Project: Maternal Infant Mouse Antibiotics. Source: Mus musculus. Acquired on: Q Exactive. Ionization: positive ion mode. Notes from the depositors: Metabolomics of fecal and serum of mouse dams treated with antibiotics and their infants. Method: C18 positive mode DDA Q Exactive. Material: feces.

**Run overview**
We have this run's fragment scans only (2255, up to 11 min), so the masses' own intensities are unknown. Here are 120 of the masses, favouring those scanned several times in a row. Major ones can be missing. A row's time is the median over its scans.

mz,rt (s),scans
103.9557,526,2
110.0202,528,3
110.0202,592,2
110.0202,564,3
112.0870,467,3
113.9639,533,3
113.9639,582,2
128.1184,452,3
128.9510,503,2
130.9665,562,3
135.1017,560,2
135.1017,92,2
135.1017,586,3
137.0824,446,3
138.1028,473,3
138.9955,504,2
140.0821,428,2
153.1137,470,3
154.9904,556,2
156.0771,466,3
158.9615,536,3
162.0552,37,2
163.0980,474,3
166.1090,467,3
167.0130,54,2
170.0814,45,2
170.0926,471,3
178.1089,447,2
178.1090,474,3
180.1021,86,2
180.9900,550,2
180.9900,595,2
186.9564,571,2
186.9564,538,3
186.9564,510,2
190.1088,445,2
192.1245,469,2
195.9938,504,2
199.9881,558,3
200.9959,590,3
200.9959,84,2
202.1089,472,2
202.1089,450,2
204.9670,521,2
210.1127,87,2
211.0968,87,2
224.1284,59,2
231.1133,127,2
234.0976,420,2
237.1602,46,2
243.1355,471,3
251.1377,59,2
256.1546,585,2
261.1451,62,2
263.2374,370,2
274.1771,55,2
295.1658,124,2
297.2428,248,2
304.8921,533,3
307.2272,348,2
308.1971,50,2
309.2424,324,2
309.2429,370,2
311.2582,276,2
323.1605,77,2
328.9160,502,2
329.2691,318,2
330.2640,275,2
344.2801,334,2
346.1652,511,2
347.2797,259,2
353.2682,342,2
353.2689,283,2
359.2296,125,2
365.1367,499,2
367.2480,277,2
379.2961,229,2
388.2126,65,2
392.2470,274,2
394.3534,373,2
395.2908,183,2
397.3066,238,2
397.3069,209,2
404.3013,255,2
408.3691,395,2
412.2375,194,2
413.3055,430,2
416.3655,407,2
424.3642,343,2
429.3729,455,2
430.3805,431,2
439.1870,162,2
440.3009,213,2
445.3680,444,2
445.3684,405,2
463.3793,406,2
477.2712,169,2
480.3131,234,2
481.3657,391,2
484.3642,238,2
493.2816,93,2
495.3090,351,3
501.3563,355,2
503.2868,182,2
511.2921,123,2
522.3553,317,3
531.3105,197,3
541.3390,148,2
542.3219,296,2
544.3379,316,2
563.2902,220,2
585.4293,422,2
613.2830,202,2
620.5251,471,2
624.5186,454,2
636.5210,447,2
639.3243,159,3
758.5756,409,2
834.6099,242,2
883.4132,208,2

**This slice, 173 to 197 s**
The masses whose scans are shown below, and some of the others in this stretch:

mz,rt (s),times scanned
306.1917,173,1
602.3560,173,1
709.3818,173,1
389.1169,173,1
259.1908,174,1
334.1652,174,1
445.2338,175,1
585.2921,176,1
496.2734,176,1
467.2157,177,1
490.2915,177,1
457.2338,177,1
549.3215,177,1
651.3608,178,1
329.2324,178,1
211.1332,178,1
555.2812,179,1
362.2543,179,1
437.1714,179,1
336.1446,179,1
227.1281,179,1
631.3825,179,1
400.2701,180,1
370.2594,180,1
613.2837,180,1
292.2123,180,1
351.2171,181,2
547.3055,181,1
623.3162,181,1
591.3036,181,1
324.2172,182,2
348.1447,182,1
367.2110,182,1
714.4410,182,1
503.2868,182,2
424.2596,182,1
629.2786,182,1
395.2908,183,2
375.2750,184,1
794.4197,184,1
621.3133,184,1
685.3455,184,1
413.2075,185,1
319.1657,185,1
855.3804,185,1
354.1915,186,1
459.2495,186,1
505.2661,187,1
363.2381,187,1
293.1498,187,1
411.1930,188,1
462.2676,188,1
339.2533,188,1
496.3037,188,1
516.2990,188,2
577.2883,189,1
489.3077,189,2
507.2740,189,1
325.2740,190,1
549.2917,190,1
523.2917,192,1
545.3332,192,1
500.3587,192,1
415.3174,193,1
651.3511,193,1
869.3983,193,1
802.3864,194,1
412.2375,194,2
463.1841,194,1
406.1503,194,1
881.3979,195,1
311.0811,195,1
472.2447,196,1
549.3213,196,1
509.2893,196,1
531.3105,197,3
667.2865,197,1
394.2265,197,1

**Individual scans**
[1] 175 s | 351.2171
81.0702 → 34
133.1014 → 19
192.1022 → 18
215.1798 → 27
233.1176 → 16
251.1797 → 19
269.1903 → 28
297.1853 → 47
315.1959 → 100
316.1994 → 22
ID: The ion is C20H31O5+. Estimated probability 1.00.
Peaks: m/z 81.0702 C6H9+; m/z 133.1014 C10H13+; m/z 215.1798 C16H23+; m/z 233.1176 C14H17O3+; m/z 251.1797 C19H23+; m/z 269.1903 C19H25O+; m/z 297.1853 C20H25O2+ loss of 3 H2O; m/z 315.1959 C20H27O3+ loss of 2 H2O

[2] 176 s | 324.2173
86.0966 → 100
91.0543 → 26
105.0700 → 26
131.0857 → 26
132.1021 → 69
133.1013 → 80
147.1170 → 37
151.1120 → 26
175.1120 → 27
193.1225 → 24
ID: Tentative: JA-L-Ile (C18H29NO4, [M+H]+), CCC=CCC1C(=O)CCC1CC(=O)NC(C(=O)O)C(C)CC, or a close isomer. Class: Organic acids and derivatives / Carboxylic acids and derivatives.
Peaks: m/z 86.0966 C5H12N+; m/z 91.0543 C7H7+; m/z 105.0700 C8H9+; m/z 131.0857 C10H11+; m/z 132.1021 C6H14NO2+; m/z 133.1013 C10H13+; m/z 147.1170 C11H15+; m/z 151.1120 C10H15O+; m/z 175.1120 C12H15O+; m/z 193.1225 C12H17O2+

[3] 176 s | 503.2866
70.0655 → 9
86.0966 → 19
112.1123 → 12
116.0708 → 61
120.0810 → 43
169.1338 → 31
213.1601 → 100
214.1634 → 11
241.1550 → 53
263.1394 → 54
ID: The ion is C26H39N4O6+. Estimated probability 0.96.
Peaks: m/z 70.0655 C4H8N+; m/z 86.0966 C5H12N+; m/z 112.1123 C7H14N+; m/z 116.0708 C5H10NO2+; m/z 120.0810 C8H10N+; m/z 169.1338 C9H17N2O+; m/z 213.1601 C11H21N2O2+; m/z 241.1550 C12H21N2O3+; m/z 263.1394 C14H19N2O3+

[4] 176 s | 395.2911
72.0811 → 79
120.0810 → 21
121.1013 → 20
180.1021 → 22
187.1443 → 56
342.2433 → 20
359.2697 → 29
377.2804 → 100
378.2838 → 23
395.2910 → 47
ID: C22H39N2O4+; most likely C22H38N2O4 as [M+H]+. No structure assigned. Estimated probability 0.92.
Peaks: m/z 72.0811 C4H10N+; m/z 120.0810 C8H10N+; m/z 180.1021 C10H14NO2+; m/z 187.1443 C9H19N2O2+; m/z 342.2433 C22H32NO2+ loss of 2 H2O + NH3; m/z 359.2697 C22H35N2O2+ loss of 2 H2O; m/z 377.2804 C22H37N2O3+ loss of H2O; m/z 395.2910 C22H39N2O4+ (precursor)

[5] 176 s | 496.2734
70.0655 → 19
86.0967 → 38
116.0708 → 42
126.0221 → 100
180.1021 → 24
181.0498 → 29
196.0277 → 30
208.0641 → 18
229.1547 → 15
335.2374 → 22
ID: The ion is C26H42NO6S+. Estimated probability 0.99. Likely class: Steroids and steroid derivatives.
Peaks: m/z 70.0655 C4H8N+; m/z 86.0967 C5H12N+; m/z 116.0708 C5H10NO2+; m/z 126.0221 C2H8NO3S+; m/z 180.1021 C10H14NO2+; m/z 181.0498 C9H9O4+; m/z 196.0277 C5H10NO5S+; m/z 208.0641 C7H14NO4S+; m/z 335.2374 C24H31O+

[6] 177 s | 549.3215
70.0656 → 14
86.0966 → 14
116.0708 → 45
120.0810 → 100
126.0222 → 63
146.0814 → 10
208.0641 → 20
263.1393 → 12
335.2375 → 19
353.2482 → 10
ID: Ion formula probably C26H49N2O8S+. Another ion of the same compound would help confirm this. Estimated probability 0.80.
Peaks: m/z 70.0656 C4H8N+; m/z 86.0966 C5H12N+; m/z 116.0708 C5H10NO2+; m/z 120.0810 C8H10N+; m/z 126.0222 C2H8NO3S+; m/z 146.0814 C6H12NO3+; m/z 208.0641 C7H14NO4S+; m/z 263.1393 C14H19N2O3+

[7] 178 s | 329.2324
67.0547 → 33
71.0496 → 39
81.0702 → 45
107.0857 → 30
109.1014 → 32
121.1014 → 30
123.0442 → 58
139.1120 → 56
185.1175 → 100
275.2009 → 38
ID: The ion is C18H33O5+. Estimated probability 0.94.
Peaks: m/z 67.0547 C5H7+; m/z 71.0496 C4H7O+; m/z 81.0702 C6H9+; m/z 107.0857 C8H11+; m/z 109.1014 C8H13+; m/z 123.0442 C7H7O2+; m/z 139.1120 C9H15O+; m/z 185.1175 C10H17O3+; m/z 275.2009 C18H27O2+ loss of 3 H2O

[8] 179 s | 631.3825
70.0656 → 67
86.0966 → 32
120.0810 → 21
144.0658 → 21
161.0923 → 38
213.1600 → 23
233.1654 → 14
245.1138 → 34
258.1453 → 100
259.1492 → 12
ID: By mass alone: 161.0923 C6H13N2O3+, 144.0658 C6H10NO3+, 120.0810 C8H10N+, 86.0966 C5H12N+, 70.0656 C4H8N+. Formula candidates: C32H51N6O7+, score 0.13.

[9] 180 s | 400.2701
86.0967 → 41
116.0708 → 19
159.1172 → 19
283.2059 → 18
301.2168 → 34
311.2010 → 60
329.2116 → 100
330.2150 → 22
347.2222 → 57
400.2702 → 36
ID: Ion formula probably C21H38NO6+. Estimated probability 0.89.
Peaks: m/z 159.1172 C12H15+; m/z 283.2059 C20H27O+; m/z 301.2168 C20H29O2+; m/z 311.2010 C21H27O2+; m/z 329.2116 C21H29O3+; m/z 347.2222 C21H31O4+ loss of 2 H2O + NH3; m/z 400.2702 C21H38NO6+ (precursor)

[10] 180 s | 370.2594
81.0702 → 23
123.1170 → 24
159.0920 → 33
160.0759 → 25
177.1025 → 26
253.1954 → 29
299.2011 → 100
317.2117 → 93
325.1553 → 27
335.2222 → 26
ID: The ion is C20H36NO5+. Estimated probability 1.00.
Peaks: m/z 81.0702 C6H9+; m/z 123.1170 C9H15+; m/z 160.0759 C10H10NO+; m/z 253.1954 C19H25+; m/z 299.2011 C20H27O2+; m/z 317.2117 C20H29O3+ loss of 2 H2O + NH3; m/z 335.2222 C20H31O4+ loss of H2O + NH3

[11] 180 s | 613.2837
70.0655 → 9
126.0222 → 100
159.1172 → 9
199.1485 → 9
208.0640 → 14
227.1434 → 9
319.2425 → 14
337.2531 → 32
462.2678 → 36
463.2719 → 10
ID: C26H49N2O10S2+; most likely C26H45NO10S2 as [M+NH4]+. No structure assigned. Estimated probability 0.91. Likely class: Steroids and steroid derivatives.
Peaks: m/z 70.0655 C4H8N+; m/z 126.0222 C2H8NO3S+; m/z 159.1172 C12H15+; m/z 199.1485 C15H19+; m/z 208.0640 C7H14NO4S+; m/z 227.1434 C16H19O+
Structure candidates for C26H45NO10S2 [M+NH4]+, most likely first: CC(CCC(=O)NCCS(=O)(=O)O)C1CCC2C3C(OS(=O)(=O)O)C(O)C4CC(O)CCC4(C)C3CCC12C (0.14); other (0.86)

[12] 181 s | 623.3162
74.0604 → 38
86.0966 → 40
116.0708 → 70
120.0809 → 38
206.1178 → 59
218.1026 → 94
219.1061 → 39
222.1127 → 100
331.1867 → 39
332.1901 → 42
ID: By mass alone: 120.0809 C8H10N+, 116.0708 C5H10NO2+, 86.0966 C5H12N+, 74.0604 C3H8NO+.

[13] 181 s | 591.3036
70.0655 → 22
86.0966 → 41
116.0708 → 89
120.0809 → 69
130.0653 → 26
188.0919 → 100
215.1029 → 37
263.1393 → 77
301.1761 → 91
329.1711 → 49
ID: C29H43N4O9+; most likely C29H42N4O9 as [M+H]+. No structure assigned. Estimated probability 0.92. Likely class: Carboxylic acids and derivatives.
Peaks: m/z 70.0655 C4H8N+; m/z 86.0966 C5H12N+; m/z 116.0708 C5H10NO2+; m/z 120.0809 C8H10N+; m/z 130.0653 C9H8N+; m/z 188.0919 C8H14NO4+; m/z 215.1029 C9H15N2O4+; m/z 263.1393 C14H19N2O3+; m/z 301.1761 C14H25N2O5+; m/z 329.1711 C15H25N2O6+

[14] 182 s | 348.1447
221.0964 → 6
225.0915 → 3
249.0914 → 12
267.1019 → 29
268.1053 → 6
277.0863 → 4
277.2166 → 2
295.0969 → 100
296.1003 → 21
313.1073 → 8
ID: The ion is C18H22NO6+. Estimated probability 1.00.
Peaks: m/z 221.0964 C16H13O+; m/z 249.0914 C17H13O2+; m/z 267.1019 C17H15O3+; m/z 295.0969 C18H15O4+ loss of 2 H2O + NH3; m/z 313.1073 C18H17O5+ loss of H2O + NH3

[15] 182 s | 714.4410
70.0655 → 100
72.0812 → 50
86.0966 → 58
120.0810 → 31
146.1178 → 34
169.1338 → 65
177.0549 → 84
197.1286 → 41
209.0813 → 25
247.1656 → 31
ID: By mass alone: 169.1338 C9H17N2O+, 146.1178 C7H16NO2+, 120.0810 C8H10N+, 86.0966 C5H12N+, 72.0812 C4H10N+, 70.0655 C4H8N+.

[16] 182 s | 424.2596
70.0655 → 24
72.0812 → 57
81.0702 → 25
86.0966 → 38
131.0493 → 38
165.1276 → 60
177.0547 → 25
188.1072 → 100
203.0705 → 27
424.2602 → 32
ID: C25H34N3O3+; most likely C25H33N3O3 as [M+H]+. No structure assigned. Estimated probability 0.88.
Peaks: m/z 70.0655 C4H8N+; m/z 72.0812 C4H10N+; m/z 81.0702 C6H9+; m/z 86.0966 C5H12N+; m/z 131.0493 C9H7O+; m/z 165.1276 C11H17O+; m/z 177.0547 C10H9O3+; m/z 188.1072 C12H14NO+; m/z 203.0705 C12H11O3+; m/z 424.2602 C25H34N3O3+ (precursor)

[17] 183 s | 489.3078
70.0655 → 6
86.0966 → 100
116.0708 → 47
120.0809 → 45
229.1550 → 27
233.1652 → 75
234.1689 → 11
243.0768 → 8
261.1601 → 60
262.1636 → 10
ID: C26H41N4O5+; most likely C26H40N4O5 as [M+H]+. No structure assigned. Estimated probability 0.97. Likely class: Polypeptides.
Peaks: m/z 70.0655 C4H8N+; m/z 86.0966 C5H12N+; m/z 116.0708 C5H10NO2+; m/z 120.0809 C8H10N+; m/z 229.1550 C11H21N2O3+; m/z 233.1652 C14H21N2O+; m/z 243.0768 C13H11N2O3+; m/z 261.1601 C15H21N2O2+
Structure candidates for C26H40N4O5 [M+H]+, most likely first: CCC(C)C(N)C(=O)NC(Cc1ccccc1)C(=O)NC(C(=O)N1CCCC1C(=O)O)C(C)CC (in silico) (0.09); CCC(C)C(N)C(=O)NC(Cc1ccccc1)C(=O)NC(CC(C)C)C(=O)N1CCCC1C(=O)O (in silico) (0.03); CCC(C)C(NC(=O)C(Cc1ccccc1)NC(=O)C(N)CC(C)C)C(=O)N1CCCC1C(=O)O (in silico) (0.03); other (0.85)

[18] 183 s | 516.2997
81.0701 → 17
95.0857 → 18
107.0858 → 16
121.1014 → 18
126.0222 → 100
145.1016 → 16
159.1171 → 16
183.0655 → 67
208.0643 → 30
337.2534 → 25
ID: Level 3: C26H45NO7S | [M+H]+ | taurohyocholic acid or isomer | C12CCC3(C)C(C(C)CCC(=O)NCCS(=O)(=O)O)CCC3C1C(O)C(O)C1CC(O)CCC12C The spectrum does not separate it from (((3a,7a,22S)-3,7,22-trihydroxy-24-oxocholan-24-yl)amino)ethanesulfonic acid (CC(CC(O)C(=O)NCCS(=O)(=O)O)C1CCC2C3C(O)CC4CC(O)CCC4(C)C3CCC12C). Compound class: Lipids and lipid-like molecules / Steroids and steroid derivatives.
Peaks: m/z 81.0701 C6H9+; m/z 95.0857 C7H11+; m/z 107.0858 C8H11+; m/z 126.0222 C2H8NO3S+; m/z 145.1016 C11H13+; m/z 159.1171 C12H15+; m/z 208.0643 C7H14NO4S+; m/z 337.2534 C24H33O+

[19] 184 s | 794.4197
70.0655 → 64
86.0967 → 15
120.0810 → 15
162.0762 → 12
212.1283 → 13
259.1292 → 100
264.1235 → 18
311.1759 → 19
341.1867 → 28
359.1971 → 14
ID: By mass alone: 162.0762 C6H12NO4+, 120.0810 C8H10N+, 86.0967 C5H12N+, 70.0655 C4H8N+.

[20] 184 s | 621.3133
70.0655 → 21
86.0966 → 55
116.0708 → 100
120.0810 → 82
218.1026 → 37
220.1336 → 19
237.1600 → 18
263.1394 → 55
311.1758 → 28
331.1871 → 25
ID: C30H45N4O10+; most likely C30H44N4O10 as [M+H]+. No structure assigned. Estimated probability 0.75.
Peaks: m/z 70.0655 C4H8N+; m/z 86.0966 C5H12N+; m/z 116.0708 C5H10NO2+; m/z 120.0810 C8H10N+; m/z 218.1026 C9H16NO5+; m/z 220.1336 C13H18NO2+; m/z 237.1600 C13H21N2O2+; m/z 263.1394 C14H19N2O3+; m/z 311.1758 C19H23N2O2+; m/z 331.1871 C15H27N2O6+

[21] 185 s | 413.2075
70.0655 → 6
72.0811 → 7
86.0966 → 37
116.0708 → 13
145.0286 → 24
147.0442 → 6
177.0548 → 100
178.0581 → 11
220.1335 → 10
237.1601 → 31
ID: C23H29N2O5+; most likely C23H28N2O5 as [M+H]+. No structure assigned. Estimated probability 0.96. Likely class: Cinnamic acids and derivatives.
Peaks: m/z 70.0655 C4H8N+; m/z 72.0811 C4H10N+; m/z 86.0966 C5H12N+; m/z 116.0708 C5H10NO2+; m/z 145.0286 C9H5O2+; m/z 147.0442 C9H7O2+; m/z 177.0548 C10H9O3+; m/z 220.1335 C13H18NO2+; m/z 237.1601 C13H21N2O2+
Structure candidates for C23H28N2O5 [M+H]+, most likely first: COc1cc(C=CC(=O)NCCCCNC(=O)CCc2ccc(O)cc2)ccc1O (in silico) (0.15); other (0.85)

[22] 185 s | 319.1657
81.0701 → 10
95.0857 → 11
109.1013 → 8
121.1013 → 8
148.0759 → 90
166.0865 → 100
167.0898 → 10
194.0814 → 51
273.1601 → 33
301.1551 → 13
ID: C17H23N2O4+; most likely C17H22N2O4 as [M+H]+. No structure assigned. Estimated probability 0.90.
Peaks: m/z 81.0701 C6H9+; m/z 95.0857 C7H11+; m/z 109.1013 C8H13+; m/z 148.0759 C9H10NO+; m/z 166.0865 C9H12NO2+; m/z 194.0814 C10H12NO3+; m/z 273.1601 C16H21N2O2+ loss of CH2O2; m/z 301.1551 C17H21N2O3+ loss of H2O

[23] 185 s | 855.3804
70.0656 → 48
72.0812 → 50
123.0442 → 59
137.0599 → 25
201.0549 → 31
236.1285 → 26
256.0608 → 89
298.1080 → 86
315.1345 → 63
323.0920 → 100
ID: By mass alone: 137.0599 C8H9O2+, 123.0442 C7H7O2+, 72.0812 C4H10N+, 70.0656 C4H8N+.

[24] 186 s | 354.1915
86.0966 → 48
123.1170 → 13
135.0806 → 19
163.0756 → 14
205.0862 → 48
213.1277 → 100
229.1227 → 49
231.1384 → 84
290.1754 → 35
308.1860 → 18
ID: The ion is C18H28NO6+. Estimated probability 0.98.
Peaks: m/z 86.0966 C5H12N+; m/z 123.1170 C9H15+; m/z 135.0806 C9H11O+; m/z 163.0756 C10H11O2+; m/z 205.0862 C12H13O3+; m/z 213.1277 C15H17O+; m/z 229.1227 C15H17O2+; m/z 231.1384 C15H19O2+; m/z 290.1754 C17H24NO3+ loss of CH2O2 + H2O; m/z 308.1860 C17H26NO4+ loss of CH2O2
Structure candidates for C18H27NO6 [M+H]+, most likely first: CCC(C)C(NC(=O)CC1CCC(=O)C1CC=CCC(=O)O)C(=O)O (0.11); other (0.89)

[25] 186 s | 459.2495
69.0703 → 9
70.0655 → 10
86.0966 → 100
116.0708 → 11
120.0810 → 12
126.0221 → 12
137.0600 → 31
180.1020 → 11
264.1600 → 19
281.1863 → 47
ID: C25H35N2O6+; most likely C25H34N2O6 as [M+H]+. No structure assigned. Estimated probability 0.94. Likely class: Phenols.
Peaks: m/z 69.0703 C5H9+; m/z 70.0655 C4H8N+; m/z 86.0966 C5H12N+; m/z 116.0708 C5H10NO2+; m/z 120.0810 C8H10N+; m/z 137.0600 C8H9O2+; m/z 180.1020 C10H14NO2+; m/z 264.1600 C15H22NO3+; m/z 281.1863 C15H25N2O3+
Structure candidates for C25H34N2O6 [M+H]+, most likely first: COc1cc(CCC(=O)NCCCCCNC(=O)CCc2ccc(O)c(OC)c2)ccc1O (in silico) (0.16); COc1ccc(CCC(=O)NCCCCCNC(=O)CCc2ccc(OC)c(O)c2)cc1O (in silico) (0.04); other (0.80)

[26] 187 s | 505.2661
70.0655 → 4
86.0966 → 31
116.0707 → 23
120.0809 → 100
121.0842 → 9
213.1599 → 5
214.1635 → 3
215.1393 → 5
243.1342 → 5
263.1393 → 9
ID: The ion is C25H37N4O7+. Estimated probability 1.00. Likely class: Carboxylic acids and derivatives.
Peaks: m/z 86.0966 C5H12N+; m/z 116.0707 C5H10NO2+; m/z 120.0809 C8H10N+; m/z 213.1599 C11H21N2O2+; m/z 215.1393 C10H19N2O3+; m/z 243.1342 C11H19N2O4+; m/z 263.1393 C14H19N2O3+

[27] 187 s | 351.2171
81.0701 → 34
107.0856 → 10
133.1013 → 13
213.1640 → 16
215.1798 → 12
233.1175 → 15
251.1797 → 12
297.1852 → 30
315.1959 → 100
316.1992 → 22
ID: The ion is C20H31O5+. Estimated probability 1.00.
Peaks: m/z 81.0701 C6H9+; m/z 107.0856 C8H11+; m/z 133.1013 C10H13+; m/z 213.1640 C16H21+; m/z 215.1798 C16H23+; m/z 233.1175 C14H17O3+; m/z 251.1797 C19H23+; m/z 297.1852 C20H25O2+ loss of 3 H2O; m/z 315.1959 C20H27O3+ loss of 2 H2O

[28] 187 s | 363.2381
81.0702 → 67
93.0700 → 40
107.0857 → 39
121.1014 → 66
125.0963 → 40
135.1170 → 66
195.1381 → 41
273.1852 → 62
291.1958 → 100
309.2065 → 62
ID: C18H35O7+; most likely C18H34O7 as [M+H]+. No structure assigned. Estimated probability 0.96.
Peaks: m/z 81.0702 C6H9+; m/z 93.0700 C7H9+; m/z 107.0857 C8H11+; m/z 125.0963 C8H13O+; m/z 135.1170 C10H15+; m/z 195.1381 C12H19O2+; m/z 273.1852 C18H25O2+; m/z 291.1958 C18H27O3+; m/z 309.2065 C18H29O4+ loss of 3 H2O

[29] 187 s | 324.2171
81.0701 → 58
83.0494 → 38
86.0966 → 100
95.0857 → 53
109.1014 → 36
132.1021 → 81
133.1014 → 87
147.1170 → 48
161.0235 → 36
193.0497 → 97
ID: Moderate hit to JA-L-Ile, CCC=CCC1C(=O)CCC1CC(=O)NC(C(=O)O)C(C)CC; C18H29NO4 as [M+H]+. The formula is firmer than the structure. Belongs to Carboxylic acids and derivatives.
Peaks: m/z 81.0701 C6H9+; m/z 83.0494 C5H7O+; m/z 86.0966 C5H12N+; m/z 95.0857 C7H11+; m/z 109.1014 C8H13+; m/z 132.1021 C6H14NO2+; m/z 133.1014 C10H13+; m/z 147.1170 C11H15+

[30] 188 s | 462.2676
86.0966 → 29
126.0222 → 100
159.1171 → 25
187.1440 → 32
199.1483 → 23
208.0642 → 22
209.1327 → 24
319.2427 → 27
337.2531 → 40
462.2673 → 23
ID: Ion formula probably C26H40NO4S+. Estimated probability 0.64.
Peaks: m/z 86.0966 C5H12N+; m/z 126.0222 C2H8NO3S+; m/z 159.1171 C12H15+; m/z 199.1483 C15H19+; m/z 208.0642 C7H14NO4S+; m/z 209.1327 C16H17+; m/z 319.2427 C24H31+; m/z 337.2531 C24H33O+; m/z 462.2673 C26H40NO4S+ (precursor)

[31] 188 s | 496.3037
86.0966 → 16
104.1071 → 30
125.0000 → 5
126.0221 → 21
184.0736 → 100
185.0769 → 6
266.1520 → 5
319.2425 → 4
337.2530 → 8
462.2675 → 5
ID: C23H47NO8P+; most likely C23H46NO8P as [M+H]+. No structure assigned. Estimated probability 0.96. Likely class: Glycerophospholipids.
Peaks: m/z 86.0966 C5H12N+; m/z 104.1071 C5H14NO+; m/z 125.0000 C2H6O4P+; m/z 184.0736 C5H15NO4P+; m/z 266.1520 C11H25NO4P+

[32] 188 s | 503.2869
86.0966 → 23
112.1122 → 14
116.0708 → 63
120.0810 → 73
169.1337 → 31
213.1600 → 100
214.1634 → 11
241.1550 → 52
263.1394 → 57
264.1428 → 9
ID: The ion is C26H39N4O6+. Estimated probability 0.96.
Peaks: m/z 86.0966 C5H12N+; m/z 112.1122 C7H14N+; m/z 116.0708 C5H10NO2+; m/z 120.0810 C8H10N+; m/z 169.1337 C9H17N2O+; m/z 213.1600 C11H21N2O2+; m/z 241.1550 C12H21N2O3+; m/z 263.1394 C14H19N2O3+

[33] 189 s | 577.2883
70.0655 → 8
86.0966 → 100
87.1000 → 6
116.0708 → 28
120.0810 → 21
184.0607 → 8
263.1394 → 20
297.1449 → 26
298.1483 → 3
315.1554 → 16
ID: C28H41N4O9+; most likely C28H40N4O9 as [M+H]+. No structure assigned. Estimated probability 0.99. Likely class: Carboxylic acids and derivatives.
Peaks: m/z 70.0655 C4H8N+; m/z 86.0966 C5H12N+; m/z 116.0708 C5H10NO2+; m/z 120.0810 C8H10N+; m/z 184.0607 C8H10NO4+; m/z 263.1394 C14H19N2O3+; m/z 297.1449 C14H21N2O5+; m/z 315.1554 C14H23N2O6+
Structure candidates for C28H40N4O9 [M+H]+, most likely first: CCC(C)C(NC(=O)C(NC(=O)CCC(=O)O)C(C)O)C(=O)NC(Cc1ccccc1)C(=O)N1CCCC1C(=O)O (in silico) (0.17); other (0.83)

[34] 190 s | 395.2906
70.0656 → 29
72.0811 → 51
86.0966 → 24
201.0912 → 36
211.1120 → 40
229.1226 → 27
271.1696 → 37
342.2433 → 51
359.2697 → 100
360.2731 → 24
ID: C22H39N2O4+; most likely C22H38N2O4 as [M+H]+. No structure assigned. Estimated probability 0.73.
Peaks: m/z 70.0656 C4H8N+; m/z 72.0811 C4H10N+; m/z 86.0966 C5H12N+; m/z 201.0912 C13H13O2+; m/z 211.1120 C15H15O+; m/z 342.2433 C22H32NO2+ loss of 2 H2O + NH3; m/z 359.2697 C22H35N2O2+ loss of 2 H2O

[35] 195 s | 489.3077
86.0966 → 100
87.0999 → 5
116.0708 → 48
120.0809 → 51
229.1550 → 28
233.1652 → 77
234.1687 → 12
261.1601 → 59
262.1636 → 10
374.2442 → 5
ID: C26H41N4O5+; most likely C26H40N4O5 as [M+H]+. No structure assigned. Estimated probability 0.99. Likely class: Polypeptides.
Peaks: m/z 86.0966 C5H12N+; m/z 116.0708 C5H10NO2+; m/z 120.0809 C8H10N+; m/z 229.1550 C11H21N2O3+; m/z 233.1652 C14H21N2O+; m/z 261.1601 C15H21N2O2+; m/z 374.2442 C21H32N3O3+
Structure candidates for C26H40N4O5 [M+H]+, most likely first: CCC(C)C(N)C(=O)NC(Cc1ccccc1)C(=O)NC(C(=O)N1CCCC1C(=O)O)C(C)CC (in silico) (0.09); CCC(C)C(N)C(=O)NC(Cc1ccccc1)C(=O)NC(CC(C)C)C(=O)N1CCCC1C(=O)O (in silico) (0.03); CCC(C)C(NC(=O)C(Cc1ccccc1)NC(=O)C(N)CC(C)C)C(=O)N1CCCC1C(=O)O (in silico) (0.03); other (0.85)

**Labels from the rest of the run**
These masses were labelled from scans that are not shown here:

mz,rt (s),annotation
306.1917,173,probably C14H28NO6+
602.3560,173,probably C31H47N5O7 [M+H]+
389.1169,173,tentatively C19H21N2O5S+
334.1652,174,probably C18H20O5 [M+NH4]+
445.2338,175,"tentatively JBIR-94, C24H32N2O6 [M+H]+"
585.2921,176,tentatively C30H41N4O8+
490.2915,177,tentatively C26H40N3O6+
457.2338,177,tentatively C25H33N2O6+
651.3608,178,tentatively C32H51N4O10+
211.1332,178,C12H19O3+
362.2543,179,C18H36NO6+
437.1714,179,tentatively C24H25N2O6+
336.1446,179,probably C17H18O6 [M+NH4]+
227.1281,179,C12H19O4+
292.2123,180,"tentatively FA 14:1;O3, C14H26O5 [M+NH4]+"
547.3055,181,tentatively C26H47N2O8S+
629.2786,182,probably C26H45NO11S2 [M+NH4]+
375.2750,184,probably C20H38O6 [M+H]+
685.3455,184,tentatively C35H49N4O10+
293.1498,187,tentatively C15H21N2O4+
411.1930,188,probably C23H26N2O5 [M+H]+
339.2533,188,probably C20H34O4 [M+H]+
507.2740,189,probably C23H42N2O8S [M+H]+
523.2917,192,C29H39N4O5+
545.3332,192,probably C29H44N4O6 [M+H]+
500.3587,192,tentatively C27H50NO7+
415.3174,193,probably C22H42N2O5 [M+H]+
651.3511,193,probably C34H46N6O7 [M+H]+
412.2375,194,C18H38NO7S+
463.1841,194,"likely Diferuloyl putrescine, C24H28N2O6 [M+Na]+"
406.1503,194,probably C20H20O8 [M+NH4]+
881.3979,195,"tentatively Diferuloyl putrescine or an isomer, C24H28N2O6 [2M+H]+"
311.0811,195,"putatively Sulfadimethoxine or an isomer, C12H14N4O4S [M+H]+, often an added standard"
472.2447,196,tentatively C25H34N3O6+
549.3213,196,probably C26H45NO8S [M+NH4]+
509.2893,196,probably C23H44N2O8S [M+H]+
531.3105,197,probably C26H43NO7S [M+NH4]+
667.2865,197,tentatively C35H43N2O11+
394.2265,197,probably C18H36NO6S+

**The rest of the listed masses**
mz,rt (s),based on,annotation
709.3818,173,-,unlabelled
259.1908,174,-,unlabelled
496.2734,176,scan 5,C26H42NO6S+
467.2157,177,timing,probably [M+Na]+ of the molecule that gives 445.2338 (tentatively JBIR-94)
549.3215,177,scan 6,tentatively C26H49N2O8S+
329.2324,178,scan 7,C18H33O5+
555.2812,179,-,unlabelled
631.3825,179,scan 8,unlabelled
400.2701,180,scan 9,tentatively C21H38NO6+
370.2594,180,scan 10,C20H36NO5+
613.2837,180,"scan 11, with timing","probably C26H45NO10S2 [M+NH4]+, though it may just be [M+Na]+ of the molecule that gives 591.3036 (C29H42N4O9)"
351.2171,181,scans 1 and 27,C20H31O5+
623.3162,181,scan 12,unlabelled
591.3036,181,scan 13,probably C29H42N4O9 [M+H]+
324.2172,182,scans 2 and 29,"tentatively JA-L-Ile or an isomer, C18H29NO4 [M+H]+"
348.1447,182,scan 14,C18H22NO6+
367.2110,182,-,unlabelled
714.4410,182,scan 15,unlabelled
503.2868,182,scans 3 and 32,C26H39N4O6+
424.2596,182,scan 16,probably C25H33N3O3 [M+H]+
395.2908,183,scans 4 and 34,probably C22H38N2O4 [M+H]+
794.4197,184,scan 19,unlabelled
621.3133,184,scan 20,probably C30H44N4O10 [M+H]+
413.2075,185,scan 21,probably C23H28N2O5 [M+H]+
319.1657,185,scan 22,probably C17H22N2O4 [M+H]+
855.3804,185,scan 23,unlabelled
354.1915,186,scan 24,C18H28NO6+
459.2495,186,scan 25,probably C25H34N2O6 [M+H]+
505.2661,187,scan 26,C25H37N4O7+
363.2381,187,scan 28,probably C18H34O7 [M+H]+
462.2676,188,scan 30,tentatively C26H40NO4S+
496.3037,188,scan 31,probably C23H46NO8P [M+H]+
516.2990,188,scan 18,"tentatively taurohyocholic acid or an isomer, C26H45NO7S [M+H]+"
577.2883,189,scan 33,probably C28H40N4O9 [M+H]+
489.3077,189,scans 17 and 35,probably C26H40N4O5 [M+H]+
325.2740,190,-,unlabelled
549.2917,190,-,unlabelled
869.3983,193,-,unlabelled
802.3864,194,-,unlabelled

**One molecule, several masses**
- At 175 s, 2 masses probably come from one molecule, tentatively JBIR-94 (C24H32N2O6): 445.2338 [M+H]+ and 467.2157 [M+Na]+.